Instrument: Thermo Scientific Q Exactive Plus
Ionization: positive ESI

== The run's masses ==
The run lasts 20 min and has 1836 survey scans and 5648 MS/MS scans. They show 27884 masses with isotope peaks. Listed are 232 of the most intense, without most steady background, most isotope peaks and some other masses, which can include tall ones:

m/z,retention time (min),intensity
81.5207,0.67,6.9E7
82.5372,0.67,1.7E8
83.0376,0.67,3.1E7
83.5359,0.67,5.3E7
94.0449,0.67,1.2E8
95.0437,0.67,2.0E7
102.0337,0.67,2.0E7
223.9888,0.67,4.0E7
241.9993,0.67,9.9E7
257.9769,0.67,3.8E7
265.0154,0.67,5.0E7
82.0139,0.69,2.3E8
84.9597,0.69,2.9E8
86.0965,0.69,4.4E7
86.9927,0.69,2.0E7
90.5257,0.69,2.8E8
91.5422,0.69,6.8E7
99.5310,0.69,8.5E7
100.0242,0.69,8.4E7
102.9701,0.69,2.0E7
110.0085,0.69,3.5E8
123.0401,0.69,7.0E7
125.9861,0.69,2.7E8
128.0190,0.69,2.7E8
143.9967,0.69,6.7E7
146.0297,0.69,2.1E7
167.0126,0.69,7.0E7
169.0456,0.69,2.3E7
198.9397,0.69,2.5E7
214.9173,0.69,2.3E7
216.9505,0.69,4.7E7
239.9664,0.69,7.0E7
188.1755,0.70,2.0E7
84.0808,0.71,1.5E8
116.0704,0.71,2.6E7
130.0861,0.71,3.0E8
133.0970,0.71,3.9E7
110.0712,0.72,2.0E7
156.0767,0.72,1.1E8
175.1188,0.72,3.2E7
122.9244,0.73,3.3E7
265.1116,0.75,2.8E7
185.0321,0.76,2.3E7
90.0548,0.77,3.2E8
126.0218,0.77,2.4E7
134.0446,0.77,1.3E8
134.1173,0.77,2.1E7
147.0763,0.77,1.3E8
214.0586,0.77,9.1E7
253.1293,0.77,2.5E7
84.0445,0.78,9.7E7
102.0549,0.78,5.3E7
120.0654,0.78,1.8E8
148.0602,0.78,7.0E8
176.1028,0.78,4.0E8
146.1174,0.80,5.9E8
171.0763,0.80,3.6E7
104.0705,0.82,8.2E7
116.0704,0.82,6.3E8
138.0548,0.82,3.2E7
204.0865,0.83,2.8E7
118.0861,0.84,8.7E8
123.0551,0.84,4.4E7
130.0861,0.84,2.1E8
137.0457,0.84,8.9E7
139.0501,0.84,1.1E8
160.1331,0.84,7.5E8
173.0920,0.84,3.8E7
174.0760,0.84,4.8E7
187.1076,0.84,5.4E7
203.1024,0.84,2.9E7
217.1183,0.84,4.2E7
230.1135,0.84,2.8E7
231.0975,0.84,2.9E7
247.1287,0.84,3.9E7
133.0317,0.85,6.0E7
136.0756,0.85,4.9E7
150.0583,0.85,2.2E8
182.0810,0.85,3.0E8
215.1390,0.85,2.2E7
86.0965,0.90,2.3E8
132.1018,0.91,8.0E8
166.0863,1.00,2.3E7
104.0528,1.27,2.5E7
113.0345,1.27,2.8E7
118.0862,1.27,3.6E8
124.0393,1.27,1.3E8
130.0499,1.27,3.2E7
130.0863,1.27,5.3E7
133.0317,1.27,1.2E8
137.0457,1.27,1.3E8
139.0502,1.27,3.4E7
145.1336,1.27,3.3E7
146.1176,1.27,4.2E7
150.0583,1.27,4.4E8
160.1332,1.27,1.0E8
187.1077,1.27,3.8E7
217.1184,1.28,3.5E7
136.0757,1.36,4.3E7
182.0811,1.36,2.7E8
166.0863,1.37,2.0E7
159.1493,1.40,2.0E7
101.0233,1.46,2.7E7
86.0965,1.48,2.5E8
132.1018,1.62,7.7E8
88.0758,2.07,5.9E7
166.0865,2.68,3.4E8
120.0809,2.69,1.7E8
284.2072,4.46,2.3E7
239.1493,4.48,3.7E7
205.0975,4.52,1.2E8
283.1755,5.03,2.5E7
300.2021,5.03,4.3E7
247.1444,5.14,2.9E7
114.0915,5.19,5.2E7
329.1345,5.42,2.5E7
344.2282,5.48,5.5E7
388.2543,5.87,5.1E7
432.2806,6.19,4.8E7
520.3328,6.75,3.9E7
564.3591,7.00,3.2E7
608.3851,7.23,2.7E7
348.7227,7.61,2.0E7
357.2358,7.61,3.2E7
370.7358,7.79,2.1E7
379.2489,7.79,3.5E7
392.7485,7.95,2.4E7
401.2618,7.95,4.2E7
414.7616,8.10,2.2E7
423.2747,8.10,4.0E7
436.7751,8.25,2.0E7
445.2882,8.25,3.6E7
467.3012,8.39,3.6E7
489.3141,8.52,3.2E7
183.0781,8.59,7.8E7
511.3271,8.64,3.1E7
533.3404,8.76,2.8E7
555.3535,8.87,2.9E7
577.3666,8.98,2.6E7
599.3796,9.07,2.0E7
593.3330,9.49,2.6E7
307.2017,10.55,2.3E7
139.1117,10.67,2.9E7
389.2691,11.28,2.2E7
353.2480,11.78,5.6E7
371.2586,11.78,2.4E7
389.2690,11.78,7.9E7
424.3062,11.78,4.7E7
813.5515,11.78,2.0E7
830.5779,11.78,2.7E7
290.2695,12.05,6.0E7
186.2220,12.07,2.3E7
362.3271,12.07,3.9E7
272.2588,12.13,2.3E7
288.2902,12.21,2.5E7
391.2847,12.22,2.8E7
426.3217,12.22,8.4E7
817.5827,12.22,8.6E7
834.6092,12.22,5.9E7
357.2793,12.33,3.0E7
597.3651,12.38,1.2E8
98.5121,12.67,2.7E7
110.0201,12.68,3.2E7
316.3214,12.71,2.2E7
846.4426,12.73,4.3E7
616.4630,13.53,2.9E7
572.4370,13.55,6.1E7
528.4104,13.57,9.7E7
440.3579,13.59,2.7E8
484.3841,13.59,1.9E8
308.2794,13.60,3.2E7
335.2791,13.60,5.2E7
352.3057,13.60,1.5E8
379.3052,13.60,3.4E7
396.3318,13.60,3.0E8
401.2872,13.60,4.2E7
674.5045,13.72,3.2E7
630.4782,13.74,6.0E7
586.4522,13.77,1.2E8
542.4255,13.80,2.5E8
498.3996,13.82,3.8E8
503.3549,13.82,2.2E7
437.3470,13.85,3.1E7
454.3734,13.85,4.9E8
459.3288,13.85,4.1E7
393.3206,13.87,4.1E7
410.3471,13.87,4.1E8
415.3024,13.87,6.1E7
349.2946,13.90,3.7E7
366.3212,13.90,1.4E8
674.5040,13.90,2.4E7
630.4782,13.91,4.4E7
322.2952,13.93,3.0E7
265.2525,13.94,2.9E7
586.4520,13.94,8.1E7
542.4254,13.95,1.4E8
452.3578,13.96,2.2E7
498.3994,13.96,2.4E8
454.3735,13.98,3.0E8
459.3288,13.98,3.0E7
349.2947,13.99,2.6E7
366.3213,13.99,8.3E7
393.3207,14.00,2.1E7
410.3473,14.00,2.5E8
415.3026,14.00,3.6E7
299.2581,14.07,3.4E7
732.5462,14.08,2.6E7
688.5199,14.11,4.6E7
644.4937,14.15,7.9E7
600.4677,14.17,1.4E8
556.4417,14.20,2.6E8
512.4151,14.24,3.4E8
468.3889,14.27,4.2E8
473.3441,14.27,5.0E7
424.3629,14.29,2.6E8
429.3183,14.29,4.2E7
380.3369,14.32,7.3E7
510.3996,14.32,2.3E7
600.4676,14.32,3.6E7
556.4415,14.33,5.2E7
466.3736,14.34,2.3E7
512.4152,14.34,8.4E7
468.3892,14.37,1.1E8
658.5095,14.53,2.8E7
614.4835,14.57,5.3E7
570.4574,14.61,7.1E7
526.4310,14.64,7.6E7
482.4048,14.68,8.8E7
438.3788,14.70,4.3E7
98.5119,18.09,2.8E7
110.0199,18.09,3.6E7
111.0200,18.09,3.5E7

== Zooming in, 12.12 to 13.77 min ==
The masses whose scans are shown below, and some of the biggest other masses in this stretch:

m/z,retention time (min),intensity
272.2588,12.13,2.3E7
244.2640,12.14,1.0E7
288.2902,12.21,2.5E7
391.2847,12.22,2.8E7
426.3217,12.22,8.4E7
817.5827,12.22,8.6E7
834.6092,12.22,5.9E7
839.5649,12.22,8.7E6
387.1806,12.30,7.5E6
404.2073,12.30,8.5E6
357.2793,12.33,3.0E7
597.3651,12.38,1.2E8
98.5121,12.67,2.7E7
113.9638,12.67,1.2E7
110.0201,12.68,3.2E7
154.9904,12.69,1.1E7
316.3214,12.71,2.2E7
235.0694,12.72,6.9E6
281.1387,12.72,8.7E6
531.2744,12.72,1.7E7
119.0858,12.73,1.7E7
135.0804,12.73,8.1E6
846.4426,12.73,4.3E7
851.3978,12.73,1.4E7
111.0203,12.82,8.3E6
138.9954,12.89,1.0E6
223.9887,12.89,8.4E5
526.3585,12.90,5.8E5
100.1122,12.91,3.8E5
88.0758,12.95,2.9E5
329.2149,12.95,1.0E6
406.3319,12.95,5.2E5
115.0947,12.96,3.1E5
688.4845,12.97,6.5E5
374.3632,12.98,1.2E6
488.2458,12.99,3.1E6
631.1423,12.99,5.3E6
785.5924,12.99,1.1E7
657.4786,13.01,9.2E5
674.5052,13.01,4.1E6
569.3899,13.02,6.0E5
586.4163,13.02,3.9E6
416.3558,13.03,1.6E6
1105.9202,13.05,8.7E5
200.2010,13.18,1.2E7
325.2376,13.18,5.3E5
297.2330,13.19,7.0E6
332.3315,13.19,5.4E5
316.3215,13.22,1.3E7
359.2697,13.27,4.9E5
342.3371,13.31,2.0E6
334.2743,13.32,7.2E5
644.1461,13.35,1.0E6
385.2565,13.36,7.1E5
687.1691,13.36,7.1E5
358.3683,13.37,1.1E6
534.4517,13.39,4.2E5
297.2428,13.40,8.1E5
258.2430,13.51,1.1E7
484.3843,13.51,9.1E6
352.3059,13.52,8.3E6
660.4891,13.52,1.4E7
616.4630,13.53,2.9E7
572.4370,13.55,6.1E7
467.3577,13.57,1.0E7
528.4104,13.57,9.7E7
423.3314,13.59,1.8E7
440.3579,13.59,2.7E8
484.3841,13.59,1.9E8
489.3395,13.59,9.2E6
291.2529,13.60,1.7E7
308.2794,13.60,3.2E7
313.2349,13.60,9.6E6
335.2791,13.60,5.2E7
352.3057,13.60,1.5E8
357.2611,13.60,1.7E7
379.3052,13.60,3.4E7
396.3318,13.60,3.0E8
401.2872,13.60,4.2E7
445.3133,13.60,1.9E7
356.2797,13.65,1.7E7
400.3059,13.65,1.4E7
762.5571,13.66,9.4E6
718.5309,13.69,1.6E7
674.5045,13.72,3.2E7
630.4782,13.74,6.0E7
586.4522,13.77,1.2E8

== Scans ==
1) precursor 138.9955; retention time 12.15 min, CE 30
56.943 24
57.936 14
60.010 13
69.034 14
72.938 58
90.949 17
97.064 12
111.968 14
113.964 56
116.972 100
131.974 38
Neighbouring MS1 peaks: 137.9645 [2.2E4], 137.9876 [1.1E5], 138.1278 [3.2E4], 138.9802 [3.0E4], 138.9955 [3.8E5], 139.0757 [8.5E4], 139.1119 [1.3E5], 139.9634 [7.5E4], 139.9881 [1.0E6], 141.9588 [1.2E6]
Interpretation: Likely inorganic or metal-containing ion. A better scan would help confirm this.

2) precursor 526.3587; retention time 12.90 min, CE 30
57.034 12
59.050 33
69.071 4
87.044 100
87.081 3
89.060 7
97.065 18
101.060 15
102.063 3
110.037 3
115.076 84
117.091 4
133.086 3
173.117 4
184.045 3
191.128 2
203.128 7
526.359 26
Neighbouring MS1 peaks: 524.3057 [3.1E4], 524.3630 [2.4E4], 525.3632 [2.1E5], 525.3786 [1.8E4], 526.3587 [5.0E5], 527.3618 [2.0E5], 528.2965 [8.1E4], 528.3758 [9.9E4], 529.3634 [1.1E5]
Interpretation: Ranked ion formulas (unconfirmed): C25H52NO10+, score 0.73. If right, neutral C25H48O10, [M+NH4]+. If C25H52NO10+: fragments: 203.128 C10H19O4+, 173.117 C9H17O3+, 117.091 C6H13O2+, 115.076 C6H11O2+, 101.060 C5H9O2+, 97.065 C6H9O+, 89.060 C4H9O2+, 87.044 C4H7O2+, 69.071 C5H9+, 59.050 C3H7O+, 57.034 C3H5O+. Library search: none.

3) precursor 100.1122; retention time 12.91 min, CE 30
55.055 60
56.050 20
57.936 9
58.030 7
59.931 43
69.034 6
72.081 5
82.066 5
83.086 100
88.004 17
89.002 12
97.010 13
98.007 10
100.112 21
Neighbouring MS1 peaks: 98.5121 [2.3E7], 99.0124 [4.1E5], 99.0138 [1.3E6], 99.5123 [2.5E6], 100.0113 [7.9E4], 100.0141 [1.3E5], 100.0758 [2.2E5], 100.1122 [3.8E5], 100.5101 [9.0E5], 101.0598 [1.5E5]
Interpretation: [M+H]+ of C6H13N, probably Cyclohexylamine, NC1CCCCC1. A better scan would help confirm this. The spectrum may be mixed.
Annotated peaks: 100.112 = C6H14N+ precursor | 83.086 = C6H11+ loss of NH3 | 72.081 = C4H10N+ loss of C2H4 | 56.050 = C3H6N+ loss of C3H8 | 55.055 = C4H7+ loss of C2H7N
Candidates for C6H13N [M+H]+, with the chance of each: Cyclohexylamine, NC1CCCCC1, p=78% | other, p=22%

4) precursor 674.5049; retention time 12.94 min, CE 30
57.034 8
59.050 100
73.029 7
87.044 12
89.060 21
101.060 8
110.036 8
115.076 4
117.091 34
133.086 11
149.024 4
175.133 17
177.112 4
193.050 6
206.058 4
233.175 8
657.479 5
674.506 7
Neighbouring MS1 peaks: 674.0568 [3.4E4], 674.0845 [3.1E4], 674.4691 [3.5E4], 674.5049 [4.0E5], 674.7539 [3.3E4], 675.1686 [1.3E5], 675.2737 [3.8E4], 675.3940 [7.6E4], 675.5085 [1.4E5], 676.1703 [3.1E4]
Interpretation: [M+NH4]+ of C33H68O12, probably PPG (11), CC(O)COC(C)COC(C)COC(C)COC(C)COC(C)COC(C)COC(C)COC(C)COC(C)COC(C)CO. Class: Organooxygen compounds.
Annotated peaks: 674.506 = C33H72NO12+ precursor | 657.479 = C33H69O12+ loss of NH3 | 233.175 = C12H25O4+ | 193.050 = C10H9O4+ | 177.112 = C8H17O4+ | 175.133 = C9H19O3+ | 133.086 = C6H13O3+ | 117.091 = C6H13O2+ | 115.076 = C6H11O2+ | 101.060 = C5H9O2+ | 89.060 = C4H9O2+ (*COC(C)CO) | 87.044 = C4H7O2+ | 73.029 = C3H5O2+ | 59.050 = C3H7O+ | 57.034 = C3H5O+
Candidates for C33H68O12 [M+NH4]+, with the chance of each: PPG (11), CC(O)COC(C)COC(C)COC(C)COC(C)COC(C)COC(C)COC(C)COC(C)COC(C)COC(C)CO, p=89% | other, p=11%

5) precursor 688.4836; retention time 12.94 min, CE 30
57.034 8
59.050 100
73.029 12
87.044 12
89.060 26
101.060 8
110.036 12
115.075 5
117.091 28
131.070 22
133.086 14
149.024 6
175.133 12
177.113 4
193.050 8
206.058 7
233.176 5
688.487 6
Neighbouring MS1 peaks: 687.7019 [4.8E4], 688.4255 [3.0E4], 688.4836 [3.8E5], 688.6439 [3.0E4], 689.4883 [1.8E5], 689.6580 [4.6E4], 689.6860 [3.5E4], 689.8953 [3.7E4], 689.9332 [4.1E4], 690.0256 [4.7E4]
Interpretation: Ion formula probably C33H70NO13+.
Annotated peaks: 688.487 = C33H70NO13+ precursor | 233.176 = C12H25O4+ | 193.050 = C10H9O4+ | 177.113 = C8H17O4+ | 175.133 = C9H19O3+ | 149.024 = C8H5O3+ | 133.086 = C6H13O3+ | 131.070 = C6H11O3+ | 117.091 = C6H13O2+ | 115.075 = C6H11O2+ | 110.036 = C6H6O2+• | 101.060 = C5H9O2+ | 89.060 = C4H9O2+ | 87.044 = C4H7O2+ | 73.029 = C3H5O2+ | 59.050 = C3H7O+ | 57.034 = C3H5O+
Candidates for C33H66O13 [M+NH4]+, with the chance of each: CC(O)COC(C)COC(C)COC(C)COC(C)COC(C)COC(C)COC(C)COC(C)COC(C)COCCC(=O)O, p=40% | other, p=60%

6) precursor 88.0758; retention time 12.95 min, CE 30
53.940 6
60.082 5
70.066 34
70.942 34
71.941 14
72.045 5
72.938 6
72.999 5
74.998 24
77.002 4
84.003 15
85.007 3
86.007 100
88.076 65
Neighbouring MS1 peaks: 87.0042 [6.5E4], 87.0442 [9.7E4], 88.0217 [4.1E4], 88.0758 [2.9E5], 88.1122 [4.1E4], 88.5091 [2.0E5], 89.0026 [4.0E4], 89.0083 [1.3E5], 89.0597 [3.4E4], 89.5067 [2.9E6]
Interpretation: Composition C4H10NO+; not identified further. Possibly formed in the source. Some main peaks are unassigned, so the spectrum may be mixed.

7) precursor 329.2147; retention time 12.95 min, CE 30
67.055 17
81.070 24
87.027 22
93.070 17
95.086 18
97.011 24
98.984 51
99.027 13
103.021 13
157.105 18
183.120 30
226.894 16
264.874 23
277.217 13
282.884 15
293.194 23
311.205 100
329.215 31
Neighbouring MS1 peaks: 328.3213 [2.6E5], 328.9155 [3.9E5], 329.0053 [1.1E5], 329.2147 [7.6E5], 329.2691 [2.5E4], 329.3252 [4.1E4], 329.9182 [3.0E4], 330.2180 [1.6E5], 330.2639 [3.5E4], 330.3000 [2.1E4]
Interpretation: Ion formula probably C18H33O3S+. The call may need more than this one scan.
Annotated peaks: 329.215 = C18H33O3S+ precursor | 311.205 = C18H31O2S+ loss of H2O | 293.194 = C18H29OS+ loss of 2 H2O | 277.217 = C18H29O2+ | 183.120 = C11H19S+ | 157.105 = C9H17S+ | 103.021 = C4H7OS+ | 99.027 = C5H7S+ | 97.011 = C5H5S+ | 95.086 = C7H11+ | 93.070 = C7H9+ | 87.027 = C4H7S+ | 81.070 = C6H9+ | 67.055 = C5H7+

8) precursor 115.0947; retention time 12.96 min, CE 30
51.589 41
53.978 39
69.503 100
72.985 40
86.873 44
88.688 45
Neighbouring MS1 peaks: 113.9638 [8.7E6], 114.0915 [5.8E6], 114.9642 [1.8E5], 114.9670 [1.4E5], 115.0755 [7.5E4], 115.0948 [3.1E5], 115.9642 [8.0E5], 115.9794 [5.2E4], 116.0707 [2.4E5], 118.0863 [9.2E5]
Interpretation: Ion formula probably C6H12NO+. The selected precursor is its M+1 isotope peak. The spectrum may be mixed.

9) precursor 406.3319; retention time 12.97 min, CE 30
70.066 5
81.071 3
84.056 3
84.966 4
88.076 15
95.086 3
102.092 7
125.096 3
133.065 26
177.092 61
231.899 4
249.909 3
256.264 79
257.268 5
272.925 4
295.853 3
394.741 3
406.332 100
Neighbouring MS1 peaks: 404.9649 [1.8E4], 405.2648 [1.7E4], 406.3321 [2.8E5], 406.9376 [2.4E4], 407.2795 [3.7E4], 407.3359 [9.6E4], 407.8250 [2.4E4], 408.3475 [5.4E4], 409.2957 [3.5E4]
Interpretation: Composition C25H44NO3+; not identified further. This ion alone may not settle the call.
Annotated peaks: 406.332 = C25H44NO3+ precursor | 256.264 = C16H34NO+ | 177.092 = C11H13O2+ | 133.065 = C9H9O+ | 125.096 = C8H13O+ | 102.092 = C5H12NO+ | 88.076 = C4H10NO+ | 70.066 = C4H8N+

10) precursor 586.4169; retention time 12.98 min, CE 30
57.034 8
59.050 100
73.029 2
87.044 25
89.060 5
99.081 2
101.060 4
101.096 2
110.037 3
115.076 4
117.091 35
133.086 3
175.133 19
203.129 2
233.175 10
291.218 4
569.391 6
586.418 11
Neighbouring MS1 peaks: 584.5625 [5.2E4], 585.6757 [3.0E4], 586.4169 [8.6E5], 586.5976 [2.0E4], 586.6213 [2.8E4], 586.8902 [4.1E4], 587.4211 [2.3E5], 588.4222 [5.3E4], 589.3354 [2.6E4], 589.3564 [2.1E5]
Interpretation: Likely formula C28H56O11 ([M+NH4]+, ion C28H60NO11+).
Annotated peaks: 586.418 = C28H60NO11+ precursor | 569.391 = C28H57O11+ loss of NH3 | 233.175 = C12H25O4+ | 175.133 = C9H19O3+ | 117.091 = C6H13O2+ | 89.060 = C4H9O2+ | 87.044 = C4H7O2+ | 59.050 = C3H7O+ | 57.034 = C3H5O+

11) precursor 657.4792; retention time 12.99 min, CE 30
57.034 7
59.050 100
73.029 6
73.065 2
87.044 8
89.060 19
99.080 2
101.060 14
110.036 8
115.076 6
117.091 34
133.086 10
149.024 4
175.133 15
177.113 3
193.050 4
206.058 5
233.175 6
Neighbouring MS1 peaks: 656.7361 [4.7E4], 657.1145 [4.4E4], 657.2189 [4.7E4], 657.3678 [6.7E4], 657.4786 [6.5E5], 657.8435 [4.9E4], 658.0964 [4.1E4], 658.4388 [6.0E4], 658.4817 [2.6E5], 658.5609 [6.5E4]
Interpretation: Comes out with scan 4, and together they fit one molecule, C33H68O12, as [M+NH4]+ there and [M+H]+ here. [M+H]+ of C33H68O12, probably PPG (11), CC(O)COC(C)COC(C)COC(C)COC(C)COC(C)COC(C)COC(C)COC(C)COC(C)COC(C)CO. Class: Organooxygen compounds.
Annotated peaks: 233.175 = C12H25O4+ | 193.050 = C10H9O4+ | 175.133 = C9H19O3+ | 133.086 = C6H13O3+ | 117.091 = C6H13O2+ | 115.076 = C6H11O2+ | 101.060 = C5H9O2+ | 89.060 = C4H9O2+ (*COC(C)CO) | 87.044 = C4H7O2+ | 73.029 = C3H5O2+ | 59.050 = C3H7O+ | 57.034 = C3H5O+
Candidates for C33H68O12 [M+H]+, with the chance of each: PPG (11), CC(O)COC(C)COC(C)COC(C)COC(C)COC(C)COC(C)COC(C)COC(C)COC(C)COC(C)CO, p=87% | other, p=13%

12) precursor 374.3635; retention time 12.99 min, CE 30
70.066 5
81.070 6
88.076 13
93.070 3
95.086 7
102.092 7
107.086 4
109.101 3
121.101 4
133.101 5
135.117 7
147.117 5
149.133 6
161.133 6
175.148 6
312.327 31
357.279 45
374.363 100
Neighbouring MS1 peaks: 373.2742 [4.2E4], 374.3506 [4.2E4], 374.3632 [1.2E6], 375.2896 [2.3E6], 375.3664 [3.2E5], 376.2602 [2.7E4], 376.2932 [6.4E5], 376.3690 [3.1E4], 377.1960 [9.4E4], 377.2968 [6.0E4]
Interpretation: Composition C22H48NO3+; not identified further. Class: Organonitrogen compounds. A better scan would help confirm this.
Annotated peaks: 374.363 = C22H48NO3+ precursor | 312.327 = C20H42NO+ loss of C2H6O2 | 175.148 = C13H19+ | 161.133 = C12H17+ | 149.133 = C11H17+ | 147.117 = C11H15+ | 135.117 = C10H15+ | 133.101 = C10H13+ | 121.101 = C9H13+ | 109.101 = C8H13+ | 107.086 = C8H11+ | 102.092 = C5H12NO+ | 95.086 = C7H11+ | 93.070 = C7H9+ | 88.076 = C4H10NO+ | 81.070 = C6H9+ | 70.066 = C4H8N+

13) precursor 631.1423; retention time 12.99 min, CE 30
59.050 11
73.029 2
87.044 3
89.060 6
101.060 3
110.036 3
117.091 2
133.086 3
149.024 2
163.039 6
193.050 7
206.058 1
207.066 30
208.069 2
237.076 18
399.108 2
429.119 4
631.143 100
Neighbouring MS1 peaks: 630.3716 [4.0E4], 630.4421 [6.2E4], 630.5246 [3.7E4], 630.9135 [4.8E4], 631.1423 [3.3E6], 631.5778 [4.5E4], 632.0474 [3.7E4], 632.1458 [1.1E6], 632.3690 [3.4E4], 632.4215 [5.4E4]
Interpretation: Likely formula C31H28O13 ([M+Na]+, ion C31H28NaO13+). This ion alone may not settle the call.
Annotated peaks: 631.143 = C31H28NaO13+ precursor | 429.119 = C22H21O9+ | 399.108 = C21H19O8+ | 237.076 = C12H13O5+ | 207.066 = C11H11O4+ | 193.050 = C10H9O4+ | 163.039 = C9H7O3+ | 149.024 = C8H5O3+ | 133.086 = C6H13O3+ | 117.091 = C6H13O2+ | 101.060 = C5H9O2+ | 89.060 = C4H9O2+ | 87.044 = C4H7O2+ | 73.029 = C3H5O2+ | 59.050 = C3H7O+

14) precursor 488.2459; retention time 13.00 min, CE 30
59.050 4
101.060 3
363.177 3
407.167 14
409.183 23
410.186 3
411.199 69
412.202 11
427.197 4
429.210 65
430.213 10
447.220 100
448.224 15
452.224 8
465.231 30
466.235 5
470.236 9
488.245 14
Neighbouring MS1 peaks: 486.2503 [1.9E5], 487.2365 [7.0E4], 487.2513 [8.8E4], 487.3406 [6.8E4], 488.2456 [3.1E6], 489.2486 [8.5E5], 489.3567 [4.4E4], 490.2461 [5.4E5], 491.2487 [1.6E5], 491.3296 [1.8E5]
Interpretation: Ranked ion formulas (unconfirmed): C27H38NO5S+, score 0.22; C18H38N3O12+, score 0.11. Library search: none.

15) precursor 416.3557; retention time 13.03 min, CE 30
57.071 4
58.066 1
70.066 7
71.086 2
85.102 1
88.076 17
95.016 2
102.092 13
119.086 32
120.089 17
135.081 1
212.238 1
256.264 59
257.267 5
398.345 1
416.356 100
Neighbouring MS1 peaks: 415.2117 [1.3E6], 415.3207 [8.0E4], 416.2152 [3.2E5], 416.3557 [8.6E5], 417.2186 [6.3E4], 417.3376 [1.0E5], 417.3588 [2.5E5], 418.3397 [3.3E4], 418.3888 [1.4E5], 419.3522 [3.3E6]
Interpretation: By mass alone: 119.086 C9H11+, 102.092 C5H12NO+, 88.076 C4H10NO+, 70.066 C4H8N+. Ranked ion formulas (unconfirmed): C24H50NO2S+, score 0.20. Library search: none.

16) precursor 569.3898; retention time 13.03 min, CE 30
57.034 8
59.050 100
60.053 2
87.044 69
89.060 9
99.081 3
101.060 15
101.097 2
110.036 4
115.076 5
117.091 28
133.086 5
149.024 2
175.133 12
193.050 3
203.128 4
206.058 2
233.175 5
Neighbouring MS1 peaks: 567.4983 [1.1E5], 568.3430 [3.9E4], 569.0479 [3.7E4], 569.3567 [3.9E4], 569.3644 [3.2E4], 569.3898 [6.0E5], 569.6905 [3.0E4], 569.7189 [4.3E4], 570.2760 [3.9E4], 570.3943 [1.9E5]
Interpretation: Appears at about the same time as scan 10, and the two masses fit one molecule, C28H56O11, as [M+NH4]+ there and [M+H]+ here. The ion is then C28H57O11+.
Annotated peaks: 233.175 = C12H25O4+ | 175.133 = C9H19O3+ | 133.086 = C6H13O3+ | 117.091 = C6H13O2+ | 115.076 = C6H11O2+ | 101.060 = C5H9O2+ | 89.060 = C4H9O2+ | 87.044 = C4H7O2+ | 59.050 = C3H7O+ | 57.034 = C3H5O+

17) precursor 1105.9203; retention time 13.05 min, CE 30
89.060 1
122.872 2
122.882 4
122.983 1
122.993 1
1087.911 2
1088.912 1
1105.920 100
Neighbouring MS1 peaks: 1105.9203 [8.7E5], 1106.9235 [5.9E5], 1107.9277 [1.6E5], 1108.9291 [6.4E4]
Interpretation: Losses from the precursor: H2O to 1087.911. By mass alone: 89.060 C4H9O2+. No confident formula. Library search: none.

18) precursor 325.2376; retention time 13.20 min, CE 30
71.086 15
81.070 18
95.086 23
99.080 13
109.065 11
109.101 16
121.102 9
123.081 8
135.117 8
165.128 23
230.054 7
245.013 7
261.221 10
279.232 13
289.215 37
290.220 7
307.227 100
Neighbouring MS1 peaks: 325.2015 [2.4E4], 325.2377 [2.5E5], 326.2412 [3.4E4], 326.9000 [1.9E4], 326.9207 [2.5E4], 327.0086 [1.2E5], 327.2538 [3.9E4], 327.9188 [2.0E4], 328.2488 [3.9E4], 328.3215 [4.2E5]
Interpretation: Likely formula C19H32O4 ([M+H]+, ion C19H33O4+).
Annotated peaks: 307.227 = C19H31O3+ loss of H2O | 289.215 = C19H29O2+ loss of 2 H2O | 279.232 = C18H31O2+ loss of CH2O2 | 261.221 = C18H29O+ loss of CH2O2 + H2O | 165.128 = C11H17O+ | 135.117 = C10H15+ | 123.081 = C8H11O+ | 121.102 = C9H13+ | 109.101 = C8H13+ | 109.065 = C7H9O+ | 99.080 = C6H11O+ | 95.086 = C7H11+ | 81.070 = C6H9+ | 71.086 = C5H11+

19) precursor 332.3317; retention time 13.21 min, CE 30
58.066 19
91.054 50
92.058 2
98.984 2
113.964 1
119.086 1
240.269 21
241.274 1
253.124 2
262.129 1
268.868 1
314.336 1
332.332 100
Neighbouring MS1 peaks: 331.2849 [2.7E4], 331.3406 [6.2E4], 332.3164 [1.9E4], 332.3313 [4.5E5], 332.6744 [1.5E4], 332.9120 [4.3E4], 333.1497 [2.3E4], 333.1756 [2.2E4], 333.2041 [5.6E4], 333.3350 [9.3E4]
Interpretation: Composition C23H42N+; not identified further.
Annotated peaks: 332.332 = C23H42N+ precursor | 240.269 = C16H34N+ loss of C7H8 | 91.054 = C7H7+ | 58.066 = C3H8N+

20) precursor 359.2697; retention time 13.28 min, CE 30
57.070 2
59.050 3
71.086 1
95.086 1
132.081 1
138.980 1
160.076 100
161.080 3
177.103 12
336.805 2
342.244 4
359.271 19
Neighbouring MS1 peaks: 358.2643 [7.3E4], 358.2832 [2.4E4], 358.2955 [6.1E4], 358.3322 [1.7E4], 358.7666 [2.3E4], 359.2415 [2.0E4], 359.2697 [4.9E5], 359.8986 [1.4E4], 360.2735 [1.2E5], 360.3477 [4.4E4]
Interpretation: Likely formula C22H34N2O2 ([M+H]+, ion C22H35N2O2+).
Annotated peaks: 359.271 = C22H35N2O2+ precursor | 342.244 = C22H32NO2+ loss of NH3 | 177.103 = C10H13N2O+ | 160.076 = C10H10NO+
Candidates for C22H34N2O2 [M+H]+, with the chance of each: N-[2-(5-hydroxy-1H-indol-3-yl)ethyl]dodecanamide, CCCCCCCCCCCC(=O)NCCc1c[nH]c2ccc(O)cc12, p=44% | other, p=56%

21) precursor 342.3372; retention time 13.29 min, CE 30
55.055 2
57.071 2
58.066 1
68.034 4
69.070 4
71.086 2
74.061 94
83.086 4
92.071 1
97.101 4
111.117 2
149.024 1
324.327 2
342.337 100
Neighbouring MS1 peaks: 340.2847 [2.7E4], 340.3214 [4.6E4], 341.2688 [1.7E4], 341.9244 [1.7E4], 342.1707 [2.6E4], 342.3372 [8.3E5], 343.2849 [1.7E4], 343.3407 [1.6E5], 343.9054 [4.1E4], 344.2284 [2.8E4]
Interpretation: Likely formula C21H43NO2 ([M+H]+, ion C21H44NO2+).
Annotated peaks: 342.337 = C21H44NO2+ precursor | 83.086 = C6H11+ | 74.061 = C3H8NO+ | 69.070 = C5H9+

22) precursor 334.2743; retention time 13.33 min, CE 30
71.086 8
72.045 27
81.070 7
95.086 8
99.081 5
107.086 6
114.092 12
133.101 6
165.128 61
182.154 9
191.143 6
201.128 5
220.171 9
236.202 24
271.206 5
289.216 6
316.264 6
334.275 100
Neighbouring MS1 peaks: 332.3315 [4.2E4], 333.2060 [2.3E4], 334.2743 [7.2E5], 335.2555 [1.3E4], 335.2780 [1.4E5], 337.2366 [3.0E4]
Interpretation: Ion formula probably C21H36NO2+.
Annotated peaks: 334.275 = C21H36NO2+ precursor | 316.264 = C21H34NO+ loss of H2O | 289.216 = C19H29O2+ loss of C2H7N | 271.206 = C19H27O+ | 236.202 = C15H26NO+ loss of C6H10O | 220.171 = C14H22NO+ | 191.143 = C13H19O+ | 182.154 = C11H20NO+ | 165.128 = C11H17O+ | 133.101 = C10H13+ | 114.092 = C6H12NO+ | 107.086 = C8H11+ | 99.081 = C6H11O+ | 95.086 = C7H11+ | 81.070 = C6H9+ | 72.045 = C3H6NO+ | 71.086 = C5H11+

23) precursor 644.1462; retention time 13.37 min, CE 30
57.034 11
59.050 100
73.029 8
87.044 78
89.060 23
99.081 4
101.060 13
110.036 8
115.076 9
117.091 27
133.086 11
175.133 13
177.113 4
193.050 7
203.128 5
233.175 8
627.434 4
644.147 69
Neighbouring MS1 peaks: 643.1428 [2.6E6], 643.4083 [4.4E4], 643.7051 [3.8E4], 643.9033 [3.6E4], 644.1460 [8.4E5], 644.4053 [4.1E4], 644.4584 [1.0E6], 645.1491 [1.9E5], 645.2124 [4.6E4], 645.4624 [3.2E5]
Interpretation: By mass alone: 133.086 C6H13O3+, 117.091 C6H13O2+, 115.076 C6H11O2+, 101.060 C5H9O2+, 89.060 C4H9O2+, 87.044 C4H7O2+, 73.029 C3H5O2+, 59.050 C3H7O+, 57.034 C3H5O+. Commonly read as 89.060 (polyethylene glycol unit), though other structures fit. No confident formula. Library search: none. The spectrum may be mixed.

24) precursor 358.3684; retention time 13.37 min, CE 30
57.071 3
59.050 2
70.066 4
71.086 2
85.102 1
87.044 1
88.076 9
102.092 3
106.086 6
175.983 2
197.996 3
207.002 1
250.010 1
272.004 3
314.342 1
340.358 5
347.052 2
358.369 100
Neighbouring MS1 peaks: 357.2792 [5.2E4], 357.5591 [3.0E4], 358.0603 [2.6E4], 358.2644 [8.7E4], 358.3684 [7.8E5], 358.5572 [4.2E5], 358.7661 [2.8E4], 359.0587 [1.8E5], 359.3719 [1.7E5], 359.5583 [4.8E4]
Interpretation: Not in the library, but it fragments like Lauryldiethanolamine (CCCCCCCCCCCCN(CCO)CCO) offset by +84.0939 = +C6H12. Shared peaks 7, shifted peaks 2. Likely C22H47NO2, observed as [M+H]+. The link is tentative.
Annotated peaks: 358.369 = C22H48NO2+ precursor | 340.358 = C22H46NO+ loss of H2O | 314.342 = C20H44NO+ loss of C2H4O | 106.086 = C4H12NO2+ | 102.092 = C5H12NO+ | 88.076 = C4H10NO+ | 85.102 = C6H13+ | 71.086 = C5H11+ | 70.066 = C4H8N+ | 57.071 = C4H9+

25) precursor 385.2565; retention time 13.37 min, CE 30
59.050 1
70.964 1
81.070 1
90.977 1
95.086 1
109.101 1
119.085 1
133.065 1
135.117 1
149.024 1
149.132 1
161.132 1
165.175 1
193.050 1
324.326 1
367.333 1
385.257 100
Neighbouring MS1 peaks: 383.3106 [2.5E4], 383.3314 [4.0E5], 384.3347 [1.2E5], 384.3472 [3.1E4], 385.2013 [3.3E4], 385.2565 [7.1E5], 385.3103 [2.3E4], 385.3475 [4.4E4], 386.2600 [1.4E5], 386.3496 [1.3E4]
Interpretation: Likely formula C19H38O6 ([M+Na]+, ion C19H38NaO6+). Class: Fatty Acyls. This ion alone may not settle the call.
Annotated peaks: 385.257 = C19H38NaO6+ precursor | 161.132 = C12H17+ | 149.132 = C11H17+ | 135.117 = C10H15+ | 133.065 = C9H9O+ | 119.085 = C9H11+ | 109.101 = C8H13+ | 95.086 = C7H11+ | 81.070 = C6H9+ | 59.050 = C3H7O+

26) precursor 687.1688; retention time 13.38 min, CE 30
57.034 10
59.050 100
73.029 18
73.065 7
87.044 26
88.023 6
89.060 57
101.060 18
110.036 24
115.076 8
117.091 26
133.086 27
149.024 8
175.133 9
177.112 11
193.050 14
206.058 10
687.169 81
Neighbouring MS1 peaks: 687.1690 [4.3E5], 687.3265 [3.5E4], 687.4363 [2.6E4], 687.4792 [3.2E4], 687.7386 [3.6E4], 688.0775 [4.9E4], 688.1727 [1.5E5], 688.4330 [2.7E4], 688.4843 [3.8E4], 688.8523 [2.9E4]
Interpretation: By mass alone: 133.086 C6H13O3+, 117.091 C6H13O2+, 115.076 C6H11O2+, 101.060 C5H9O2+, 89.060 C4H9O2+, 87.044 C4H7O2+, 73.065 C4H9O+, 73.029 C3H5O2+, 59.050 C3H7O+, 57.034 C3H5O+. Commonly read as 133.086 (polyethylene glycol unit), 89.060 (polyethylene glycol unit), though other structures fit. Ranked ion formulas (unconfirmed): C29H36O17P+, score 0.45; C31H31N2O16+, score 0.27; C36H31O14+, score 0.11. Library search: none.

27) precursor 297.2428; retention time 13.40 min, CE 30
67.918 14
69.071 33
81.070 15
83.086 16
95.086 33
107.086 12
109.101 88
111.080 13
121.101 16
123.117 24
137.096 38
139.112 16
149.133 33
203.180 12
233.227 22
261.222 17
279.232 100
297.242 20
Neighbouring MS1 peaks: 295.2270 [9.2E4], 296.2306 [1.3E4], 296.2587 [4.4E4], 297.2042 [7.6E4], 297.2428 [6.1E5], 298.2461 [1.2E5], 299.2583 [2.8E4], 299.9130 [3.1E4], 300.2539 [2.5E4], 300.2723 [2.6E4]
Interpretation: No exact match. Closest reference: FA 16:1 ([M+H]+ 255.2319), shifted by +42.0106 (+C2H2O). 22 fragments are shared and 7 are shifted. That gives C18H32O3 ([M+H]+). Treat the relationship as a lead only.
Annotated peaks: 297.242 = C18H33O3+ precursor | 279.232 = C18H31O2+ loss of H2O | 261.222 = C18H29O+ loss of 2 H2O | 149.133 = C11H17+ | 139.112 = C9H15O+ | 137.096 = C9H13O+ | 123.117 = C9H15+ | 121.101 = C9H13+ | 111.080 = C7H11O+ | 109.101 = C8H13+ | 107.086 = C8H11+ | 95.086 = C7H11+ | 83.086 = C6H11+ | 81.070 = C6H9+ | 69.071 = C5H9+

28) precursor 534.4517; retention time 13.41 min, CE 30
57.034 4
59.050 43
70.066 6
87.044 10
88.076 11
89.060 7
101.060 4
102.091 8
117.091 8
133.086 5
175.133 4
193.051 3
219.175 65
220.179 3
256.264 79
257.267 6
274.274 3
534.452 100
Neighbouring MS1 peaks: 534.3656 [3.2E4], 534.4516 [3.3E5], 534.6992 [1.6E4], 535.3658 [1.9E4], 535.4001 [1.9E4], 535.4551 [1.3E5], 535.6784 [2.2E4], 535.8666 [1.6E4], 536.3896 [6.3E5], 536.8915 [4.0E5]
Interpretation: Level 4: C33H60NO4+.
Annotated peaks: 534.452 = C33H60NO4+ precursor | 274.274 = C16H36NO2+ | 256.264 = C16H34NO+ | 219.175 = C15H23O+ | 193.051 = C10H9O4+ | 175.133 = C9H19O3+ | 117.091 = C6H13O2+ | 101.060 = C5H9O2+ | 87.044 = C4H7O2+ | 59.050 = C3H7O+ | 57.034 = C3H5O+

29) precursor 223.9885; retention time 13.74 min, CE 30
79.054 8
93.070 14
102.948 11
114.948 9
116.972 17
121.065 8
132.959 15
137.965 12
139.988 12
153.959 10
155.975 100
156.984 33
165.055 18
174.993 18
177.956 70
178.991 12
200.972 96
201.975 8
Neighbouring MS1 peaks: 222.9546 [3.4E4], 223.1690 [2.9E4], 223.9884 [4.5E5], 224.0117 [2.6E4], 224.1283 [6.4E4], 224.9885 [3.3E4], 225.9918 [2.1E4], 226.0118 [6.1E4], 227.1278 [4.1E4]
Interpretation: Likely inorganic or metal-containing ion.

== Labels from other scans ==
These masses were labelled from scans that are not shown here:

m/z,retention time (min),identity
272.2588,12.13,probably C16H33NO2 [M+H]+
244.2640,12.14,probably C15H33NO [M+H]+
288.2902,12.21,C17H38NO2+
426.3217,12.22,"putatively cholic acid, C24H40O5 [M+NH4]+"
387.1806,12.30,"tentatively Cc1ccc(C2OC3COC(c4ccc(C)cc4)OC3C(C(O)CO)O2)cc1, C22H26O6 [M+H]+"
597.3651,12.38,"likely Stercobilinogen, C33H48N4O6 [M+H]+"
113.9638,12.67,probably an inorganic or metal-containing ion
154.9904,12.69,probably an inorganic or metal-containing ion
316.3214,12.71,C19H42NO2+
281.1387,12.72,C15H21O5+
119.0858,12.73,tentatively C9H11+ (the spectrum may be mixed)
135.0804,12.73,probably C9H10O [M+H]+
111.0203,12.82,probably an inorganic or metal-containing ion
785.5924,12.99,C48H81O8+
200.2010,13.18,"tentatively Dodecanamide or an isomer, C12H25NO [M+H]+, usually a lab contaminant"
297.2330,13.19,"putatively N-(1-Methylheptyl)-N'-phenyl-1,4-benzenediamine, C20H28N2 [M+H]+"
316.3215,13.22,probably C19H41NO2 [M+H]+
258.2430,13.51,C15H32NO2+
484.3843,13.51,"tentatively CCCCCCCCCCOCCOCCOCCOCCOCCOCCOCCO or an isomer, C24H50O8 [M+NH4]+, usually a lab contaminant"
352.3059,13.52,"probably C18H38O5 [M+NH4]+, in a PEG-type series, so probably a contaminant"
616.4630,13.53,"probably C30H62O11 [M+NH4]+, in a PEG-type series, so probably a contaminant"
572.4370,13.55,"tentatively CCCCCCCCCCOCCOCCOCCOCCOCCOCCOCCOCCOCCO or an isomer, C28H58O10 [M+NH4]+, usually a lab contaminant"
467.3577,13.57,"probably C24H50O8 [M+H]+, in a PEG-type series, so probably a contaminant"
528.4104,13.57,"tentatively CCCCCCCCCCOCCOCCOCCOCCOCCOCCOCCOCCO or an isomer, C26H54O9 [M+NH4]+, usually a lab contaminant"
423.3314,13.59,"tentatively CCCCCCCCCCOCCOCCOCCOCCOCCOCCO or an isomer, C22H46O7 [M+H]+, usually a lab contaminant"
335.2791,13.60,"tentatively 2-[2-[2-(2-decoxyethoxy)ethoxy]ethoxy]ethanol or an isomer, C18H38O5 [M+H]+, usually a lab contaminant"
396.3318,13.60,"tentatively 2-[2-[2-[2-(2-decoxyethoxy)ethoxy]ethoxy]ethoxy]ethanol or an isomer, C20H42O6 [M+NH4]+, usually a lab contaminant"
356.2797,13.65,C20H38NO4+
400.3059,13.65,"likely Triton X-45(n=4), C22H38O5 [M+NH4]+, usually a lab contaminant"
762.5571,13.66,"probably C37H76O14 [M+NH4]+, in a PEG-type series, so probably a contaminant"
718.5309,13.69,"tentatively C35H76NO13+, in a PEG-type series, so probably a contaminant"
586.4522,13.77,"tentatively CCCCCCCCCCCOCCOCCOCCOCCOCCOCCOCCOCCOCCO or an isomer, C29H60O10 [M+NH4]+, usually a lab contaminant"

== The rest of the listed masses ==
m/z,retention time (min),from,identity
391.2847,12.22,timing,probably [M+H-H2O]+ of the molecule that gives 426.3217 (putatively cholic acid)
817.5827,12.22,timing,probably [2M+H]+ of the molecule that gives 426.3217 (putatively cholic acid)
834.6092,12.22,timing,probably [2M+NH4]+ of the molecule that gives 426.3217 (putatively cholic acid)
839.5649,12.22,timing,probably [2M+Na]+ of the molecule that gives 426.3217 (putatively cholic acid)
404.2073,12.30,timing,probably [M+NH4]+ of the molecule that gives 387.1806 (C22H26O6)
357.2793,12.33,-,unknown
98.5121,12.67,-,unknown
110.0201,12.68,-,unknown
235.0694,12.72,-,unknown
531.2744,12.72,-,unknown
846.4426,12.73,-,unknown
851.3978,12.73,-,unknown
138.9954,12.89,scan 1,probably an inorganic or metal-containing ion
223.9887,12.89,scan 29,probably an inorganic or metal-containing ion
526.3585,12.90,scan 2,unknown
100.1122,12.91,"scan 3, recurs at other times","likely Cyclohexylamine, C6H13N [M+H]+ (the spectrum may be mixed), usually a lab contaminant (perhaps background, or a peak's tail)"
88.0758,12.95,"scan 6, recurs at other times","probably C4H10NO+ (the spectrum may be mixed) (perhaps background, or a peak's tail)"
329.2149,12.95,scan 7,tentatively C18H33O3S+
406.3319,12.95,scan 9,probably C25H44NO3+
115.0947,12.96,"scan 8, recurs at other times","perhaps an isotope peak of C6H12NO+ (perhaps background, or a peak's tail)"
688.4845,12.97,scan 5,tentatively C33H70NO13+
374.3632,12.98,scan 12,probably C22H48NO3+
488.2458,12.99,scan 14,unknown
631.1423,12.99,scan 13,probably C31H28O13 [M+Na]+
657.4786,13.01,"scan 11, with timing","probably [M+H]+ of the molecule that gives 674.5052 (likely PPG (11)), usually a lab contaminant"
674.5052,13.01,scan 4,"likely PPG (11), C33H68O12 [M+NH4]+, usually a lab contaminant"
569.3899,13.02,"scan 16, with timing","probably [M+H]+ of the molecule that gives 586.4163 (C28H56O11), in a PEG-type series, so probably a contaminant"
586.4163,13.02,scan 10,"probably C28H56O11 [M+NH4]+, in a PEG-type series, so probably a contaminant"
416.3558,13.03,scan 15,unknown
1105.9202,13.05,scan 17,unknown
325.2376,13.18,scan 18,probably C19H32O4 [M+H]+
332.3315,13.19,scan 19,C23H42N+
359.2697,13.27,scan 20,probably C22H34N2O2 [M+H]+
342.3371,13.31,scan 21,probably C21H43NO2 [M+H]+
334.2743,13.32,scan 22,tentatively C21H36NO2+
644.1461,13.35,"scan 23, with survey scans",probably an isotope peak of 643.1426
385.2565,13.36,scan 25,probably C19H38O6 [M+Na]+
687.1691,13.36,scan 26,unknown
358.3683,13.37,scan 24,probably C22H47NO2 [M+H]+
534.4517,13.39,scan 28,C33H60NO4+
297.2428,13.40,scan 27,probably C18H32O3 [M+H]+
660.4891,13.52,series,"likely a PEG-type polymer or detergent, one of a series with steps of C2H4O"
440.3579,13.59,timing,"probably [M+NH4]+ of the molecule that gives 423.3314 (tentatively CCCCCCCCCCOCCOCCOCCOCCOCCOCCO or an isomer), usually a lab contaminant"
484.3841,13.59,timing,"probably [M+NH4]+ of the molecule that gives 467.3577 (C24H50O8), in a PEG-type series, so probably a contaminant"
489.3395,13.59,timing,"probably [M+Na]+ of the molecule that gives 467.3577 (C24H50O8), in a PEG-type series, so probably a contaminant"
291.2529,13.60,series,"likely a PEG-type polymer or detergent, one of a series with steps of C2H4O"
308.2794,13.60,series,"likely a PEG-type polymer or detergent, one of a series with steps of C2H4O"
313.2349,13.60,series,"likely a PEG-type polymer or detergent, one of a series with steps of C2H4O"
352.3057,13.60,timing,"probably [M+NH4]+ of the molecule that gives 335.2791 (C18H38O5), usually a lab contaminant"
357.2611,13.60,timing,"probably [M+Na]+ of the molecule that gives 335.2791 (C18H38O5), usually a lab contaminant"
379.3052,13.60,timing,"probably [M+H]+ of the molecule that gives 396.3318 (C20H42O6), usually a lab contaminant"
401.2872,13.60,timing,"probably [M+Na]+ of the molecule that gives 396.3318 (C20H42O6), usually a lab contaminant"
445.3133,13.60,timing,"probably [M+Na]+ of the molecule that gives 423.3314 (tentatively CCCCCCCCCCOCCOCCOCCOCCOCCOCCO or an isomer), usually a lab contaminant"
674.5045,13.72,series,"likely a PEG-type polymer or detergent, one of a series with steps of C2H4O"
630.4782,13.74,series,"likely a PEG-type polymer or detergent, one of a series with steps of C2H4O"

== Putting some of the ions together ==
- At 12.22 min, 5 masses probably come from one molecule, putatively cholic acid (C24H40O5): 426.3217 [M+NH4]+, 391.2847 [M+H-H2O]+, 817.5827 [2M+H]+, 839.5649 [2M+Na]+ and 834.6092 [2M+NH4]+.
- At 12.30 min, 2 masses probably come from one molecule, tentatively Cc1ccc(C2OC3COC(c4ccc(C)cc4)OC3C(C(O)CO)O2)cc1 (C22H26O6): 387.1806 [M+H]+ and 404.2073 [M+NH4]+.
- At 13.01 min, 2 masses probably come from one molecule, likely PPG (11) (C33H68O12), usually a lab contaminant: 674.5052 [M+NH4]+ and 657.4786 [M+H]+.
- At 13.02 min, 2 masses probably come from one molecule, C28H56O11, in a PEG-type series, so probably a contaminant: 586.4163 [M+NH4]+ and 569.3899 [M+H]+.
- At 13.57 min, 3 masses probably come from one molecule, C24H50O8, in a PEG-type series, so probably a contaminant: 467.3577 [M+H]+, 489.3395 [M+Na]+ and 484.3841 [M+NH4]+.
- At 13.59 min, 3 masses probably come from one molecule, tentatively CCCCCCCCCCOCCOCCOCCOCCOCCOCCO or an isomer (C22H46O7), usually a lab contaminant: 423.3314 [M+H]+, 445.3133 [M+Na]+ and 440.3579 [M+NH4]+.
- At 13.60 min, 3 masses probably come from one molecule, tentatively 2-[2-[2-[2-(2-decoxyethoxy)ethoxy]ethoxy]ethoxy]ethanol or an isomer (C20H42O6), usually a lab contaminant: 396.3318 [M+NH4]+, 379.3052 [M+H]+ and 401.2872 [M+Na]+.
- At 13.60 min, 3 masses probably come from one molecule, tentatively 2-[2-[2-(2-decoxyethoxy)ethoxy]ethoxy]ethanol or an isomer (C18H38O5), usually a lab contaminant: 335.2791 [M+H]+, 357.2611 [M+Na]+ and 352.3057 [M+NH4]+.